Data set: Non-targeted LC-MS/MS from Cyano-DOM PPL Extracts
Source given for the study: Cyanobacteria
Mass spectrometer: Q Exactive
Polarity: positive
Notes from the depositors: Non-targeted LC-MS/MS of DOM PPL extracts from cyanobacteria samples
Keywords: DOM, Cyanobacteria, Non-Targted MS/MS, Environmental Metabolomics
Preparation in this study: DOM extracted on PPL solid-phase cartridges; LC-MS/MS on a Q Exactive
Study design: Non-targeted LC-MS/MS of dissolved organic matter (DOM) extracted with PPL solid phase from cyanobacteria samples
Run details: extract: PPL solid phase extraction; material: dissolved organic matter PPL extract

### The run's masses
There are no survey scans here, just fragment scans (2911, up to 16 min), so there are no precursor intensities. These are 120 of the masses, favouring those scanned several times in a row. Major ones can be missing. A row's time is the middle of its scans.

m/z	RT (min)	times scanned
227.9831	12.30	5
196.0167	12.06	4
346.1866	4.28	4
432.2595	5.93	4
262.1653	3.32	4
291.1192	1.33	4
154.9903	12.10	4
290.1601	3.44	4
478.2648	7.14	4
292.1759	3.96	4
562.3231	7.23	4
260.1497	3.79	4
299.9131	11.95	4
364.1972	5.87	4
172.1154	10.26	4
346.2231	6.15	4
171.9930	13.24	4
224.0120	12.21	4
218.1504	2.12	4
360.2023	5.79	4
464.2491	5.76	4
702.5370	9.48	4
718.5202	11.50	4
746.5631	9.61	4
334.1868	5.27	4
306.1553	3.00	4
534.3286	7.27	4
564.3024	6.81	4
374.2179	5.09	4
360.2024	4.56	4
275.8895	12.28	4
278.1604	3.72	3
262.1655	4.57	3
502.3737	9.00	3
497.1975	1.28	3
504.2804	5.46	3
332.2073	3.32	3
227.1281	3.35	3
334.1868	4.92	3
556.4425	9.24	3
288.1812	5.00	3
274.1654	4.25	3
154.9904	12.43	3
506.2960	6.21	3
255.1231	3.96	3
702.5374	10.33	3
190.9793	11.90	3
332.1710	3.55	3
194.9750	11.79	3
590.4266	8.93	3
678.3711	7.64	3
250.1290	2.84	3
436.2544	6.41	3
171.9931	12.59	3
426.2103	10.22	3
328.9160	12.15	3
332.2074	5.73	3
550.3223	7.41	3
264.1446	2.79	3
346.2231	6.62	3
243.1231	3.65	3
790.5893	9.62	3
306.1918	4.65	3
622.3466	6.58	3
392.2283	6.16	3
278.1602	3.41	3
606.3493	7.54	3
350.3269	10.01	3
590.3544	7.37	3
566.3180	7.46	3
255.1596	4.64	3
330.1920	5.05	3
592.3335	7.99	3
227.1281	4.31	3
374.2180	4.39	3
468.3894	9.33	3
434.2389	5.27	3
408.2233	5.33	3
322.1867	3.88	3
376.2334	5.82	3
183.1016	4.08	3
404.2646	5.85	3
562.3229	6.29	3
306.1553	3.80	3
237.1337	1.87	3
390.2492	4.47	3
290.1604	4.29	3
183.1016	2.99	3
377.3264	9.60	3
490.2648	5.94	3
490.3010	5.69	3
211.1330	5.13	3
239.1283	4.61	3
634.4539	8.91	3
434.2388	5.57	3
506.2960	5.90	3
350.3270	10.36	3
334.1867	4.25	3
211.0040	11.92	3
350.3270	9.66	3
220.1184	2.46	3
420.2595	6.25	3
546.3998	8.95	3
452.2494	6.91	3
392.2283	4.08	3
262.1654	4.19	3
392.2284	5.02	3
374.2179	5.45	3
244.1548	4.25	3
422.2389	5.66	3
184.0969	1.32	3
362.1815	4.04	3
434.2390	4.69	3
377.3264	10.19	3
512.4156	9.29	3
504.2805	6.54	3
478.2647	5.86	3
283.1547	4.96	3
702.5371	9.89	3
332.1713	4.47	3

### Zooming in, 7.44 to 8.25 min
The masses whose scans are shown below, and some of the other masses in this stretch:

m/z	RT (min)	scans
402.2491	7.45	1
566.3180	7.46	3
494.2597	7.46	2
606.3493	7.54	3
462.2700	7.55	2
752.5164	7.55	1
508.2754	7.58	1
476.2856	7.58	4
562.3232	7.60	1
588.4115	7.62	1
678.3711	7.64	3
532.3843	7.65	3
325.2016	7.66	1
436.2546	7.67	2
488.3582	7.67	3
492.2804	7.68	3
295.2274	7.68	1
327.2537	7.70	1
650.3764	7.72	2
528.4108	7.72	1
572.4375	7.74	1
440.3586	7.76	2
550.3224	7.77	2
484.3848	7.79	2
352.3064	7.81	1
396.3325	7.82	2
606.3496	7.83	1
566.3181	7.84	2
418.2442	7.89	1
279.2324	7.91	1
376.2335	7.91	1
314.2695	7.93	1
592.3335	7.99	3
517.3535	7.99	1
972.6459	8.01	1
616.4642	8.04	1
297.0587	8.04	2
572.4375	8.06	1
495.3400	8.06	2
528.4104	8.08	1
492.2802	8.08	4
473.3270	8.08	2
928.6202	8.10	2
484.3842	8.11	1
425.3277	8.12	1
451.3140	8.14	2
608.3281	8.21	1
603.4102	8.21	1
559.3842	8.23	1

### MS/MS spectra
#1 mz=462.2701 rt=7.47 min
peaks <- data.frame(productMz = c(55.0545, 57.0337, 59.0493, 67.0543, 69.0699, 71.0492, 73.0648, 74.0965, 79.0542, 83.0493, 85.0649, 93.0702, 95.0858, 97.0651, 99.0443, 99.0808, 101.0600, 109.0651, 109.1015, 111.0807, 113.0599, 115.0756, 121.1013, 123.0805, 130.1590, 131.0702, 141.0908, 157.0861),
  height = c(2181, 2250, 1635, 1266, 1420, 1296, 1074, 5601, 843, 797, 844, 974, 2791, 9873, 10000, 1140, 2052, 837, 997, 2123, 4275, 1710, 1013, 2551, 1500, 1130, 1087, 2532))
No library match. Formula candidates: C22H40NO9+ 0.46; C26H40NO4S+ 0.12. Low-mass fragments fit 130.1590 C8H20N+, 121.1013 C9H13+, 109.1015 C8H13+, 95.0858 C7H11+, 93.0702 C7H9+, 79.0542 C6H7+, 74.0965 C4H12N+, 69.0699 C5H9+, 67.0543 C5H7+, 59.0493 C3H7O+, 57.0337 C3H5O+, 55.0545 C4H7+.

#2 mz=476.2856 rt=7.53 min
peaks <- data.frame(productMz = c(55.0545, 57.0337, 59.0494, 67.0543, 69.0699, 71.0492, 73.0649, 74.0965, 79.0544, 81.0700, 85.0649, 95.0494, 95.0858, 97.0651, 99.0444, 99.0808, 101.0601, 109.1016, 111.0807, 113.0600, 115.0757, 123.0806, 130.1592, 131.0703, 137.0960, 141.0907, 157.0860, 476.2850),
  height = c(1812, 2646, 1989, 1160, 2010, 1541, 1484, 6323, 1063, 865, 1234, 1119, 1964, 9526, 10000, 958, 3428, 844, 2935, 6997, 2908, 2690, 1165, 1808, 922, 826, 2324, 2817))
Best ion formula, uncertain: C23H42NO9+.
Peak formulas, by exact mass:
m/z 55.0545 C4H7+
m/z 57.0337 C3H5O+
m/z 59.0494 C3H7O+
m/z 67.0543 C5H7+
m/z 69.0699 C5H9+
m/z 71.0492 C4H7O+
m/z 73.0649 C4H9O+
m/z 74.0965 C4H12N+
m/z 79.0544 C6H7+
m/z 81.0700 C6H9+
m/z 85.0649 C5H9O+
m/z 95.0494 C6H7O+
m/z 95.0858 C7H11+
m/z 97.0651 C6H9O+
m/z 99.0444 C5H7O2+
m/z 99.0808 C6H11O+
m/z 101.0601 C5H9O2+
m/z 109.1016 C8H13+
m/z 111.0807 C7H11O+
m/z 113.0600 C6H9O2+
m/z 115.0757 C6H11O2+
m/z 130.1592 C8H20N+
m/z 131.0703 C6H11O3+
m/z 137.0960 C9H13O+
m/z 141.0907 C8H13O2+
m/z 157.0860 C8H13O3+
m/z 476.2850 C23H42NO9+ (precursor)

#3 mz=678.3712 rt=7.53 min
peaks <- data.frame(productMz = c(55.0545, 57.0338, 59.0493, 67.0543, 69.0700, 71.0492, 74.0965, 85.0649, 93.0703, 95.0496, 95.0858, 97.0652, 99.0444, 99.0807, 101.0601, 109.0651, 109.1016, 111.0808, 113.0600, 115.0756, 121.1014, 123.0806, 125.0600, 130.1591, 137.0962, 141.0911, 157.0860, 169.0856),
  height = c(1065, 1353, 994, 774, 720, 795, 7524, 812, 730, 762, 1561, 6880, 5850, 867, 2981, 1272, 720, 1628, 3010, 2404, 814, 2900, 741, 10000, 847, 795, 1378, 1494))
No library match. Formula candidates: C32H56NO14+ 0.27. Low-mass fragments fit 130.1591 C8H20N+, 121.1014 C9H13+, 109.1016 C8H13+, 95.0858 C7H11+, 93.0703 C7H9+, 74.0965 C4H12N+, 69.0700 C5H9+, 67.0543 C5H7+, 59.0493 C3H7O+, 57.0338 C3H5O+, 55.0545 C4H7+.

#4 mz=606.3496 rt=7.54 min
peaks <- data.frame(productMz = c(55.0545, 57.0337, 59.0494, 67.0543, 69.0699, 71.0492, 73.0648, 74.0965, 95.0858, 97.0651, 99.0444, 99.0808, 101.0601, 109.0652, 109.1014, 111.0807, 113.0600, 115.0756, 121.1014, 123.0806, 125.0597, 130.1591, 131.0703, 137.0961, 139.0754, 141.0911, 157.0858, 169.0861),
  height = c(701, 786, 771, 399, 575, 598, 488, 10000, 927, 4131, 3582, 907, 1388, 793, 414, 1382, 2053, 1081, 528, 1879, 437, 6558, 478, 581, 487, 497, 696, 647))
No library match. Formula candidates: C29H52NO12+ 0.19. Low-mass fragments fit 130.1591 C8H20N+, 121.1014 C9H13+, 95.0858 C7H11+, 74.0965 C4H12N+, 69.0699 C5H9+, 59.0494 C3H7O+, 57.0337 C3H5O+, 55.0545 C4H7+.

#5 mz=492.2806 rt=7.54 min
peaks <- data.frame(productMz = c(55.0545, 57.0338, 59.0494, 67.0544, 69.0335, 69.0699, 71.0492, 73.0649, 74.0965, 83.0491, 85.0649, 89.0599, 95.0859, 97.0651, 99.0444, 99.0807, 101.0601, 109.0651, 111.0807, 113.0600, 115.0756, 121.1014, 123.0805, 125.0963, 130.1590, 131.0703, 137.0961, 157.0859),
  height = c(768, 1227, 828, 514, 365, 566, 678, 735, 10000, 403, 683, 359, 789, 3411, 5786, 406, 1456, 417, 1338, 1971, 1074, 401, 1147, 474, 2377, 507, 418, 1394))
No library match. Formula candidates: C23H42NO10+ 0.39; C27H42NO5S+ 0.18. Low-mass fragments fit 130.1590 C8H20N+, 95.0859 C7H11+, 74.0965 C4H12N+, 69.0699 C5H9+, 67.0544 C5H7+, 59.0494 C3H7O+, 57.0338 C3H5O+, 55.0545 C4H7+.

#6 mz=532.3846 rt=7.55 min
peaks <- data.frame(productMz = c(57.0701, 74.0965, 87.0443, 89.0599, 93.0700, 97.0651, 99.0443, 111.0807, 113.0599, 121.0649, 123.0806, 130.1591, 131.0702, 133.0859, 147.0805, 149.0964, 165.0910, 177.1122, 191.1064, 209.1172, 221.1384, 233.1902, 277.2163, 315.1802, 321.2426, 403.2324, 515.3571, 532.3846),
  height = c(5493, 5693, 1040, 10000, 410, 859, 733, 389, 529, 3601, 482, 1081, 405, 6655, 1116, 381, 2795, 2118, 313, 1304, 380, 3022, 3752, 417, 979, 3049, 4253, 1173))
Best ion formula, uncertain: C28H54NO8+.
Peak formulas, by exact mass:
m/z 57.0701 C4H9+
m/z 87.0443 C4H7O2+
m/z 93.0700 C7H9+
m/z 97.0651 C6H9O+
m/z 99.0443 C5H7O2+
m/z 113.0599 C6H9O2+
m/z 121.0649 C8H9O+
m/z 131.0702 C6H11O3+
m/z 147.0805 C10H11O+
m/z 165.0910 C10H13O2+
m/z 209.1172 C12H17O3+
m/z 233.1902 C16H25O+
m/z 277.2163 C18H29O2+
m/z 315.1802 C16H27O6+
m/z 403.2324 C20H35O8+
m/z 515.3571 C28H51O8+
m/z 532.3846 C28H54NO8+ (precursor)

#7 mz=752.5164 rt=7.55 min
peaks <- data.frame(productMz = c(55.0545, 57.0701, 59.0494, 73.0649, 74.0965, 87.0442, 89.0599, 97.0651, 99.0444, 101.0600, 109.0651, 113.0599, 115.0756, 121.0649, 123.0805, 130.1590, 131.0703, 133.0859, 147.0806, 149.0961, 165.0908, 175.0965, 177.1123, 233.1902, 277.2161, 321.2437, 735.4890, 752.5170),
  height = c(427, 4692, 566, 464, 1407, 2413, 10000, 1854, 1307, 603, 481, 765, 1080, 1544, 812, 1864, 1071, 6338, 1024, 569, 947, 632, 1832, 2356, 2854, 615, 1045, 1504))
[M+NH4]+ of C38H70O13, probably CC(C)(C)CC(C)(C)c1ccc(OCCOCCOCCOCCOCCOCCOCCOCCOCCOCCOCCOCCO)cc1. Class: Benzene and substituted derivatives.
Ranked candidates for C38H70O13 [M+NH4]+:
CC(C)(C)CC(C)(C)c1ccc(OCCOCCOCCOCCOCCOCCOCCOCCOCCOCCOCCOCCO)cc1: 72%
CCCCCCCCc1ccc(OCCOCCOCCOCCOCCOCCOCCOCCOCCOCCOCCOCCO)cc1: 4%
other: 24%
Peak formulas, by exact mass:
m/z 55.0545 C4H7+
m/z 57.0701 C4H9+ (*C(C)(C)C)
m/z 59.0494 C3H7O+
m/z 73.0649 C4H9O+
m/z 87.0442 C4H7O2+
m/z 89.0599 C4H9O2+ (*CCOCCO)
m/z 97.0651 C6H9O+
m/z 99.0444 C5H7O2+
m/z 101.0600 C5H9O2+
m/z 109.0651 C7H9O+
m/z 113.0599 C6H9O2+
m/z 115.0756 C6H11O2+
m/z 121.0649 C8H9O+
m/z 131.0703 C6H11O3+
m/z 133.0859 C6H13O3+ (*CCOCCOCCO)
m/z 147.0806 C10H11O+
m/z 149.0961 C10H13O+
m/z 165.0908 C10H13O2+
m/z 175.0965 C8H15O4+
m/z 177.1123 C8H17O4+ (*CCOCCOCCOCCO)
m/z 233.1902 C16H25O+ (*CCOc1ccc(C(C)(C)CC(C)(C)C)cc1)
m/z 277.2161 C18H29O2+ (*CCOCCOc1ccc(C(C)(C)CC(C)(C)C)cc1)
m/z 321.2437 C20H33O3+ (*CCOCCOCCOc1ccc(C(C)(C)CC(C)(C)C)cc1)
m/z 735.4890 C38H71O13+
m/z 752.5170 C38H74NO13+ (precursor)

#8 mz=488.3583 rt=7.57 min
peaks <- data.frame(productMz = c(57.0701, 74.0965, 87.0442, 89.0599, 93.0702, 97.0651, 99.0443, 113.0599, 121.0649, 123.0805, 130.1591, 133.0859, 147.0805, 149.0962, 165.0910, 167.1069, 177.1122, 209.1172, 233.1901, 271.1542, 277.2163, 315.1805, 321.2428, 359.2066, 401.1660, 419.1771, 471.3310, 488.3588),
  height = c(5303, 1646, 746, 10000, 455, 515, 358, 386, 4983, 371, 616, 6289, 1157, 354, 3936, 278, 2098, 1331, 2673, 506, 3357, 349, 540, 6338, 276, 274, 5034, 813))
[M+NH4]+ of C26H46O7, probably CC(C)(C)CC(C)(C)c1ccc(OCCOCCOCCOCCOCCOCCO)cc1. Class: Benzene and substituted derivatives.
Ranked candidates for C26H46O7 [M+NH4]+:
CC(C)(C)CC(C)(C)c1ccc(OCCOCCOCCOCCOCCOCCO)cc1: 78%
other: 22%
Peak formulas, by exact mass:
m/z 57.0701 C4H9+ (*C(C)(C)C)
m/z 87.0442 C4H7O2+
m/z 93.0702 C7H9+
m/z 97.0651 C6H9O+
m/z 121.0649 C8H9O+
m/z 147.0805 C10H11O+
m/z 165.0910 C10H13O2+
m/z 209.1172 C12H17O3+
m/z 233.1901 C16H25O+ (*CCOc1ccc(C(C)(C)CC(C)(C)C)cc1)
m/z 271.1542 C14H23O5+
m/z 359.2066 C18H31O7+ (*c1ccc(OCCOCCOCCOCCOCCOCCO)cc1)
m/z 471.3310 C26H47O7+
m/z 488.3588 C26H50NO7+ (precursor)

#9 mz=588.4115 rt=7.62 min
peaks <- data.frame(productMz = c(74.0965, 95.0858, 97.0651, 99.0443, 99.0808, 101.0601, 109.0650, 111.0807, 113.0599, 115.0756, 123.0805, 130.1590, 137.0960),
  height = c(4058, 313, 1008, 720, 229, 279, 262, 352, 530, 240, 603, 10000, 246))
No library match. Formula candidates: C31H58NO9+ 0.41. Low-mass fragments fit 130.1590 C8H20N+, 74.0965 C4H12N+.

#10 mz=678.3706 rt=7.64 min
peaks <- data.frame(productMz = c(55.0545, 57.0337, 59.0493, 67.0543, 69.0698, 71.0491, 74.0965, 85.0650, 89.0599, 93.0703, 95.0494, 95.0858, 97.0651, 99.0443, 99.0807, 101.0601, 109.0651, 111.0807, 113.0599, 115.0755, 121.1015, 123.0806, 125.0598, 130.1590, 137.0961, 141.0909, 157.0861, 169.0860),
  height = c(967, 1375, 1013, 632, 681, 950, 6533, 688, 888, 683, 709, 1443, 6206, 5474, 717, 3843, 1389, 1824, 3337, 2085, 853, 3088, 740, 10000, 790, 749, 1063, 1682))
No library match. Formula candidates: C32H56NO14+ 0.27. Low-mass fragments fit 130.1590 C8H20N+, 121.1015 C9H13+, 95.0858 C7H11+, 93.0703 C7H9+, 89.0599 C4H9O2+, 74.0965 C4H12N+, 69.0698 C5H9+, 67.0543 C5H7+, 59.0493 C3H7O+, 57.0337 C3H5O+, 55.0545 C4H7+.

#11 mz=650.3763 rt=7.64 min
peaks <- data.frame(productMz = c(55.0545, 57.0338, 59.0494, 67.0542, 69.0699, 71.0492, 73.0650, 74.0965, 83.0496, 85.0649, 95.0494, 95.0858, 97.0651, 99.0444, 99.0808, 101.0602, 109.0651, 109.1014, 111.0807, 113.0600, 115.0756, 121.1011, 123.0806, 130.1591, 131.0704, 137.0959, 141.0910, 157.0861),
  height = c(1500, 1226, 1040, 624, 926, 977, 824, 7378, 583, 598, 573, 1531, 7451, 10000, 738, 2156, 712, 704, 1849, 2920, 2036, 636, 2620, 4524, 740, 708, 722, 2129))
Best ion formula, uncertain: C31H56NO13+.
Peak formulas, by exact mass:
m/z 55.0545 C4H7+
m/z 57.0338 C3H5O+
m/z 59.0494 C3H7O+
m/z 67.0542 C5H7+
m/z 69.0699 C5H9+
m/z 71.0492 C4H7O+
m/z 73.0650 C4H9O+
m/z 83.0496 C5H7O+
m/z 85.0649 C5H9O+
m/z 95.0494 C6H7O+
m/z 95.0858 C7H11+
m/z 97.0651 C6H9O+
m/z 99.0444 C5H7O2+
m/z 99.0808 C6H11O+
m/z 101.0602 C5H9O2+
m/z 109.0651 C7H9O+
m/z 109.1014 C8H13+
m/z 111.0807 C7H11O+
m/z 113.0600 C6H9O2+
m/z 115.0756 C6H11O2+
m/z 121.1011 C9H13+
m/z 131.0704 C6H11O3+
m/z 137.0959 C9H13O+
m/z 141.0910 C8H13O2+
m/z 157.0861 C8H13O3+

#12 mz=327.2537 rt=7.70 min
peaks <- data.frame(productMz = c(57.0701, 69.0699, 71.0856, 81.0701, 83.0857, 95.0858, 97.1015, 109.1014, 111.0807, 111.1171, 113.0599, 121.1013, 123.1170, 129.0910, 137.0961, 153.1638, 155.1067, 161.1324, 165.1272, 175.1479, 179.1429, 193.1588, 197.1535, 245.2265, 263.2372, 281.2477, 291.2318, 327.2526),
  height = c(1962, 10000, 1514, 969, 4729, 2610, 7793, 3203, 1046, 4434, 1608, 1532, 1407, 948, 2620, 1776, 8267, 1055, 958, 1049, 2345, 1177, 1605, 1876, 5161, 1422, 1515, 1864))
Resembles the [M+H]+ spectrum of FA 18:2 (m/z 281.2475); the precursor differs by +CH2O2. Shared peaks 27, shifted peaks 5. Formula C19H34O4, [M+H]+. Treat the relationship as a lead only.
Peak formulas, by exact mass:
m/z 57.0701 C4H9+
m/z 69.0699 C5H9+
m/z 71.0856 C5H11+
m/z 81.0701 C6H9+
m/z 83.0857 C6H11+
m/z 95.0858 C7H11+
m/z 97.1015 C7H13+
m/z 109.1014 C8H13+
m/z 111.0807 C7H11O+
m/z 111.1171 C8H15+
m/z 113.0599 C6H9O2+
m/z 121.1013 C9H13+
m/z 123.1170 C9H15+
m/z 129.0910 C7H13O2+
m/z 137.0961 C9H13O+
m/z 155.1067 C9H15O2+
m/z 161.1324 C12H17+
m/z 165.1272 C11H17O+
m/z 175.1479 C13H19+
m/z 179.1429 C12H19O+
m/z 193.1588 C13H21O+
m/z 197.1535 C12H21O2+
m/z 245.2265 C18H29+
m/z 263.2372 C18H31O+
m/z 291.2318 C19H31O2+
m/z 327.2526 C19H35O4+ (precursor)

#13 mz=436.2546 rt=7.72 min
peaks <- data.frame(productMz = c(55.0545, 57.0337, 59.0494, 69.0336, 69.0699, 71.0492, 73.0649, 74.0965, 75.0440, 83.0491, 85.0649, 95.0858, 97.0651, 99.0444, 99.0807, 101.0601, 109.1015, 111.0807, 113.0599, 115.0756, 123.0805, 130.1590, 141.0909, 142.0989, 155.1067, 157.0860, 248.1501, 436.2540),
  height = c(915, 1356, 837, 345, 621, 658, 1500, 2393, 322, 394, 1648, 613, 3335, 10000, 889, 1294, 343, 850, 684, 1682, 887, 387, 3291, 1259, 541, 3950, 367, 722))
Composition C20H38NO9+; not identified further. This scan alone may not settle the call.
Peak formulas, by exact mass:
m/z 55.0545 C4H7+
m/z 57.0337 C3H5O+
m/z 59.0494 C3H7O+
m/z 69.0699 C5H9+
m/z 71.0492 C4H7O+
m/z 73.0649 C4H9O+
m/z 85.0649 C5H9O+
m/z 95.0858 C7H11+
m/z 97.0651 C6H9O+
m/z 99.0444 C5H7O2+
m/z 99.0807 C6H11O+
m/z 101.0601 C5H9O2+
m/z 111.0807 C7H11O+
m/z 113.0599 C6H9O2+
m/z 115.0756 C6H11O2+
m/z 141.0909 C8H13O2+
m/z 155.1067 C9H15O2+
m/z 157.0860 C8H13O3+
m/z 436.2540 C20H38NO9+ (precursor)

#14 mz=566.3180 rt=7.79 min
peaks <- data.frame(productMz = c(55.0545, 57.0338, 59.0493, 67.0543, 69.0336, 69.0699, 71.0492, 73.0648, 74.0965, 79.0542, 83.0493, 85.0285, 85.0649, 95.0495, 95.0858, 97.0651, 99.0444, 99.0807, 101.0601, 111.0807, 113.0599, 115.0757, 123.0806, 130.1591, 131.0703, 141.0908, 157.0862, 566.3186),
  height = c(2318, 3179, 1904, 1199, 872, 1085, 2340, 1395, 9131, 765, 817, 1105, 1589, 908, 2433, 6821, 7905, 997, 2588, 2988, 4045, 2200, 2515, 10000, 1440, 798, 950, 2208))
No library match. Formula candidates: C26H48NO12+ 0.36. Low-mass fragments fit 130.1591 C8H20N+, 95.0858 C7H11+, 85.0285 C4H5O2+, 79.0542 C6H7+, 74.0965 C4H12N+, 69.0699 C5H9+, 67.0543 C5H7+, 59.0493 C3H7O+, 57.0338 C3H5O+, 55.0545 C4H7+.

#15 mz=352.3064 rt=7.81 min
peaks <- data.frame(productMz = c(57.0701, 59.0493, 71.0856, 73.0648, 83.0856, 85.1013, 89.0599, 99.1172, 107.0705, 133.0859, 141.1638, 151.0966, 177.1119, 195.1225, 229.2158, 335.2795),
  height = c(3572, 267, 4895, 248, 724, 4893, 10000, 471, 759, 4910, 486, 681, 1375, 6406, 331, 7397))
Ion C18H42NO5+, likely [M+NH4]+ of C18H38O5; structure open. Class: Organooxygen compounds.
Ranked candidates for C18H38O5 [M+NH4]+:
2-[2-[2-(2-decoxyethoxy)ethoxy]ethoxy]ethanol, CCCCCCCCCCOCCOCCOCCOCCO: 37%
2-[2-[2-[2-(8-methylnonoxy)ethoxy]ethoxy]ethoxy]ethanol, CC(C)CCCCCCCOCCOCCOCCOCCO: 5%
other: 58%
Peak formulas, by exact mass:
m/z 57.0701 C4H9+
m/z 71.0856 C5H11+
m/z 83.0856 C6H11+
m/z 85.1013 C6H13+
m/z 99.1172 C7H15+
m/z 107.0705 C4H11O3+
m/z 141.1638 C10H21+
m/z 151.0966 C6H15O4+
m/z 195.1225 C8H19O5+
m/z 335.2795 C18H39O5+

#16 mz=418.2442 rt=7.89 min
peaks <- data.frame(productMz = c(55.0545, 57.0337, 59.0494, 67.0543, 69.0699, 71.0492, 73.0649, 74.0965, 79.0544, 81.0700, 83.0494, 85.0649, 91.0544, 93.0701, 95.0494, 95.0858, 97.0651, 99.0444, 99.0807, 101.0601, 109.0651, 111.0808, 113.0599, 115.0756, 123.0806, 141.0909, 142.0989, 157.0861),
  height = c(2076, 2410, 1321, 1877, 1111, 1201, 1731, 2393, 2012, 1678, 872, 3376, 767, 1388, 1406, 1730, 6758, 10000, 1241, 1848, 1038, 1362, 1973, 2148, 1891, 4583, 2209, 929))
Best ion formula, uncertain: C20H36NO8+.
Peak formulas, by exact mass:
m/z 55.0545 C4H7+
m/z 57.0337 C3H5O+
m/z 59.0494 C3H7O+
m/z 67.0543 C5H7+
m/z 69.0699 C5H9+
m/z 71.0492 C4H7O+
m/z 73.0649 C4H9O+
m/z 79.0544 C6H7+
m/z 81.0700 C6H9+
m/z 83.0494 C5H7O+
m/z 85.0649 C5H9O+
m/z 91.0544 C7H7+
m/z 93.0701 C7H9+
m/z 95.0494 C6H7O+
m/z 95.0858 C7H11+
m/z 97.0651 C6H9O+
m/z 99.0444 C5H7O2+
m/z 99.0807 C6H11O+
m/z 101.0601 C5H9O2+
m/z 109.0651 C7H9O+
m/z 111.0808 C7H11O+
m/z 113.0599 C6H9O2+
m/z 115.0756 C6H11O2+
m/z 141.0909 C8H13O2+
m/z 157.0861 C8H13O3+

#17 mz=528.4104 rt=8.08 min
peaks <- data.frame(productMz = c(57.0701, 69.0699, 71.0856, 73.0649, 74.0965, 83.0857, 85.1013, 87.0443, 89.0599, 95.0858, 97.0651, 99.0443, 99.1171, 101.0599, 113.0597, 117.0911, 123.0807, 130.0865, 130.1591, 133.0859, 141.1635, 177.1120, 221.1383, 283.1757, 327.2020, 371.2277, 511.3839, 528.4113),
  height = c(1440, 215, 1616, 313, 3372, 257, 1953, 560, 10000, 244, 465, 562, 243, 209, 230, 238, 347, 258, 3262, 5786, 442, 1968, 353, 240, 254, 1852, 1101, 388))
Best ion formula, uncertain: C26H58NO9+. Class: Organooxygen compounds.
Peak formulas, by exact mass:
m/z 57.0701 C4H9+
m/z 71.0856 C5H11+
m/z 85.1013 C6H13+
m/z 87.0443 C4H7O2+
m/z 89.0599 C4H9O2+
m/z 97.0651 C6H9O+
m/z 99.0443 C5H7O2+
m/z 133.0859 C6H13O3+
m/z 141.1635 C10H21+
m/z 177.1120 C8H17O4+
m/z 371.2277 C16H35O9+
m/z 511.3839 C26H55O9+
m/z 528.4113 C26H58NO9+ (precursor)

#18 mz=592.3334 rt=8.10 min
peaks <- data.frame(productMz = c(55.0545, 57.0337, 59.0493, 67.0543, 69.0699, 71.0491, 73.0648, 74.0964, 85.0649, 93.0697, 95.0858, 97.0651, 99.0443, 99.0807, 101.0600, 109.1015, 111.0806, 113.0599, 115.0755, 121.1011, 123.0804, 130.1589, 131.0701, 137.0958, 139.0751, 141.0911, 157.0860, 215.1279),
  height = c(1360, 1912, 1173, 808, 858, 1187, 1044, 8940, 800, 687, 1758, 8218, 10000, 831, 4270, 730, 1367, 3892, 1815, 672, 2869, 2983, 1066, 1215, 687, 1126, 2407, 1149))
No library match. Formula candidates: C28H50NO12+ 0.32. Low-mass fragments fit 130.1589 C8H20N+, 121.1011 C9H13+, 109.1015 C8H13+, 95.0858 C7H11+, 93.0697 C7H9+, 74.0964 C4H12N+, 69.0699 C5H9+, 67.0543 C5H7+, 59.0493 C3H7O+, 57.0337 C3H5O+, 55.0545 C4H7+.

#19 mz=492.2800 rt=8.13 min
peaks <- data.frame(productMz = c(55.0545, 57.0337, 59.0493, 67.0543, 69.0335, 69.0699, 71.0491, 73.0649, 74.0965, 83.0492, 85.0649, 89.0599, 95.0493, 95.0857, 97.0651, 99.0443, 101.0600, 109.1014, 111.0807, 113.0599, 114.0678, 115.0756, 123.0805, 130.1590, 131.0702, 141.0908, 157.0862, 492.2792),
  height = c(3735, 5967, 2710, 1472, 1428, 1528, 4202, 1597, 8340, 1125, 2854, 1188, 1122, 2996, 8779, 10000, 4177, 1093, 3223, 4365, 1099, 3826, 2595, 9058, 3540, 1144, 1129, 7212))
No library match. Formula candidates: C23H42NO10+ 0.31; C27H42NO5S+ 0.24. Low-mass fragments fit 130.1590 C8H20N+, 109.1014 C8H13+, 95.0857 C7H11+, 89.0599 C4H9O2+, 74.0965 C4H12N+, 69.0699 C5H9+, 67.0543 C5H7+, 59.0493 C3H7O+, 57.0337 C3H5O+, 55.0545 C4H7+.

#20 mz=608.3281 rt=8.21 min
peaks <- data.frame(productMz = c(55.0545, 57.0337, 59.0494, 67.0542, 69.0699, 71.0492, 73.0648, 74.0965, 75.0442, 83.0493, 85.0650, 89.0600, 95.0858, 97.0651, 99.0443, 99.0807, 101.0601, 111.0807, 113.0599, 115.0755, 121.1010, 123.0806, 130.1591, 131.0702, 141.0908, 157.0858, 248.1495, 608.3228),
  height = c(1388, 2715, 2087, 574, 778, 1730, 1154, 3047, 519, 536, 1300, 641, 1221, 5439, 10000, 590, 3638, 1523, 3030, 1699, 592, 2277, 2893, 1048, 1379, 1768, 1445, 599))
Best ion formula, uncertain: C28H50NO13+.
Peak formulas, by exact mass:
m/z 55.0545 C4H7+
m/z 57.0337 C3H5O+
m/z 59.0494 C3H7O+
m/z 67.0542 C5H7+
m/z 69.0699 C5H9+
m/z 71.0492 C4H7O+
m/z 73.0648 C4H9O+
m/z 75.0442 C3H7O2+
m/z 83.0493 C5H7O+
m/z 85.0650 C5H9O+
m/z 89.0600 C4H9O2+
m/z 95.0858 C7H11+
m/z 97.0651 C6H9O+
m/z 99.0443 C5H7O2+
m/z 99.0807 C6H11O+
m/z 101.0601 C5H9O2+
m/z 111.0807 C7H11O+
m/z 113.0599 C6H9O2+
m/z 115.0755 C6H11O2+
m/z 121.1010 C9H13+
m/z 131.0702 C6H11O3+
m/z 141.0908 C8H13O2+
m/z 157.0858 C8H13O3+
m/z 248.1495 C11H22NO5+
m/z 608.3228 C28H50NO13+ (precursor)

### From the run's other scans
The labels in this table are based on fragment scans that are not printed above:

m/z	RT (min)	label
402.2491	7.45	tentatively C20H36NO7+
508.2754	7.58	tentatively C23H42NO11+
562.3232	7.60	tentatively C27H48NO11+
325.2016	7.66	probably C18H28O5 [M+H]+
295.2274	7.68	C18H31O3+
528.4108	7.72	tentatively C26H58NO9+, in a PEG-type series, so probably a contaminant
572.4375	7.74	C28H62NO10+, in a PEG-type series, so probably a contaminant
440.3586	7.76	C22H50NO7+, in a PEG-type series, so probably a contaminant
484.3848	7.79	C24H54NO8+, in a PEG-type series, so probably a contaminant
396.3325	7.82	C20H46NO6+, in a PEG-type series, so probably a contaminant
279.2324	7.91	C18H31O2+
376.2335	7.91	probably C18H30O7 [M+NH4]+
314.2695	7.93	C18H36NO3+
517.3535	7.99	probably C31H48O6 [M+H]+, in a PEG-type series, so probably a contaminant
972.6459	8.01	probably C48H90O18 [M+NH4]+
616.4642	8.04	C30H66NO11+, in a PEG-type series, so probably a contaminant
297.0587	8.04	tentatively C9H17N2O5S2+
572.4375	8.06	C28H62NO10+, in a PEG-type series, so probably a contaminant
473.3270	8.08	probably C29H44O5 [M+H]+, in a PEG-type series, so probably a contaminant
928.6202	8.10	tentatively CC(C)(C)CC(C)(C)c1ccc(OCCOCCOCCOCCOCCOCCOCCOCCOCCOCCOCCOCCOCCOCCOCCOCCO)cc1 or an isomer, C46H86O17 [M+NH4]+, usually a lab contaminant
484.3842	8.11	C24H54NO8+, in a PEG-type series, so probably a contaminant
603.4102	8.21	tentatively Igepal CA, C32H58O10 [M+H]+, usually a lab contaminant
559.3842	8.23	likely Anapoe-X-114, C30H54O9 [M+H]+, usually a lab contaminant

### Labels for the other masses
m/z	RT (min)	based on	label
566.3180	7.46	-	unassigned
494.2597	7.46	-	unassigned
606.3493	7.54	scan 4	unassigned
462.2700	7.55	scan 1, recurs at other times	unassigned (perhaps background, or a peak's tail)
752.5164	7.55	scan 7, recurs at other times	likely CC(C)(C)CC(C)(C)c1ccc(OCCOCCOCCOCCOCCOCCOCCOCCOCCOCCOCCOCCO)cc1, C38H70O13 [M+NH4]+, usually a lab contaminant (perhaps background, or a peak's tail)
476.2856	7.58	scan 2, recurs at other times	tentatively C23H42NO9+ (perhaps background, or a peak's tail)
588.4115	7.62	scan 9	unassigned
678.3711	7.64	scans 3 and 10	unassigned
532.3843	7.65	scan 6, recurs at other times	tentatively C28H54NO8+ (perhaps background, or a peak's tail)
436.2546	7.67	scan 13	probably C20H38NO9+
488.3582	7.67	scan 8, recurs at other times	likely CC(C)(C)CC(C)(C)c1ccc(OCCOCCOCCOCCOCCOCCO)cc1, C26H46O7 [M+NH4]+, usually a lab contaminant (perhaps background, or a peak's tail)
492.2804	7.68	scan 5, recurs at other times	unassigned (perhaps background, or a peak's tail)
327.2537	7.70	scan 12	probably C19H34O4 [M+H]+
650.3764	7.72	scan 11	tentatively C31H56NO13+
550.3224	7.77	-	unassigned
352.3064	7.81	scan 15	probably C18H38O5 [M+NH4]+, in a PEG-type series, so probably a contaminant
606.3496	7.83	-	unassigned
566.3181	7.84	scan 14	unassigned
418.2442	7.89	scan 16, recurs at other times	tentatively C20H36NO8+ (perhaps background, or a peak's tail)
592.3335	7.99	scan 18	unassigned
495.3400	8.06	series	likely an ethoxylated polymer, in a series 44.026 Da apart in neutral mass
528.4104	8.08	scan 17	tentatively C26H58NO9+, in a PEG-type series, so probably a contaminant
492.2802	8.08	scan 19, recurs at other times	unassigned (perhaps background, or a peak's tail)
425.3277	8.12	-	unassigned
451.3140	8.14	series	likely an ethoxylated polymer, in a series 44.026 Da apart in neutral mass
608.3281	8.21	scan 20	tentatively C28H50NO13+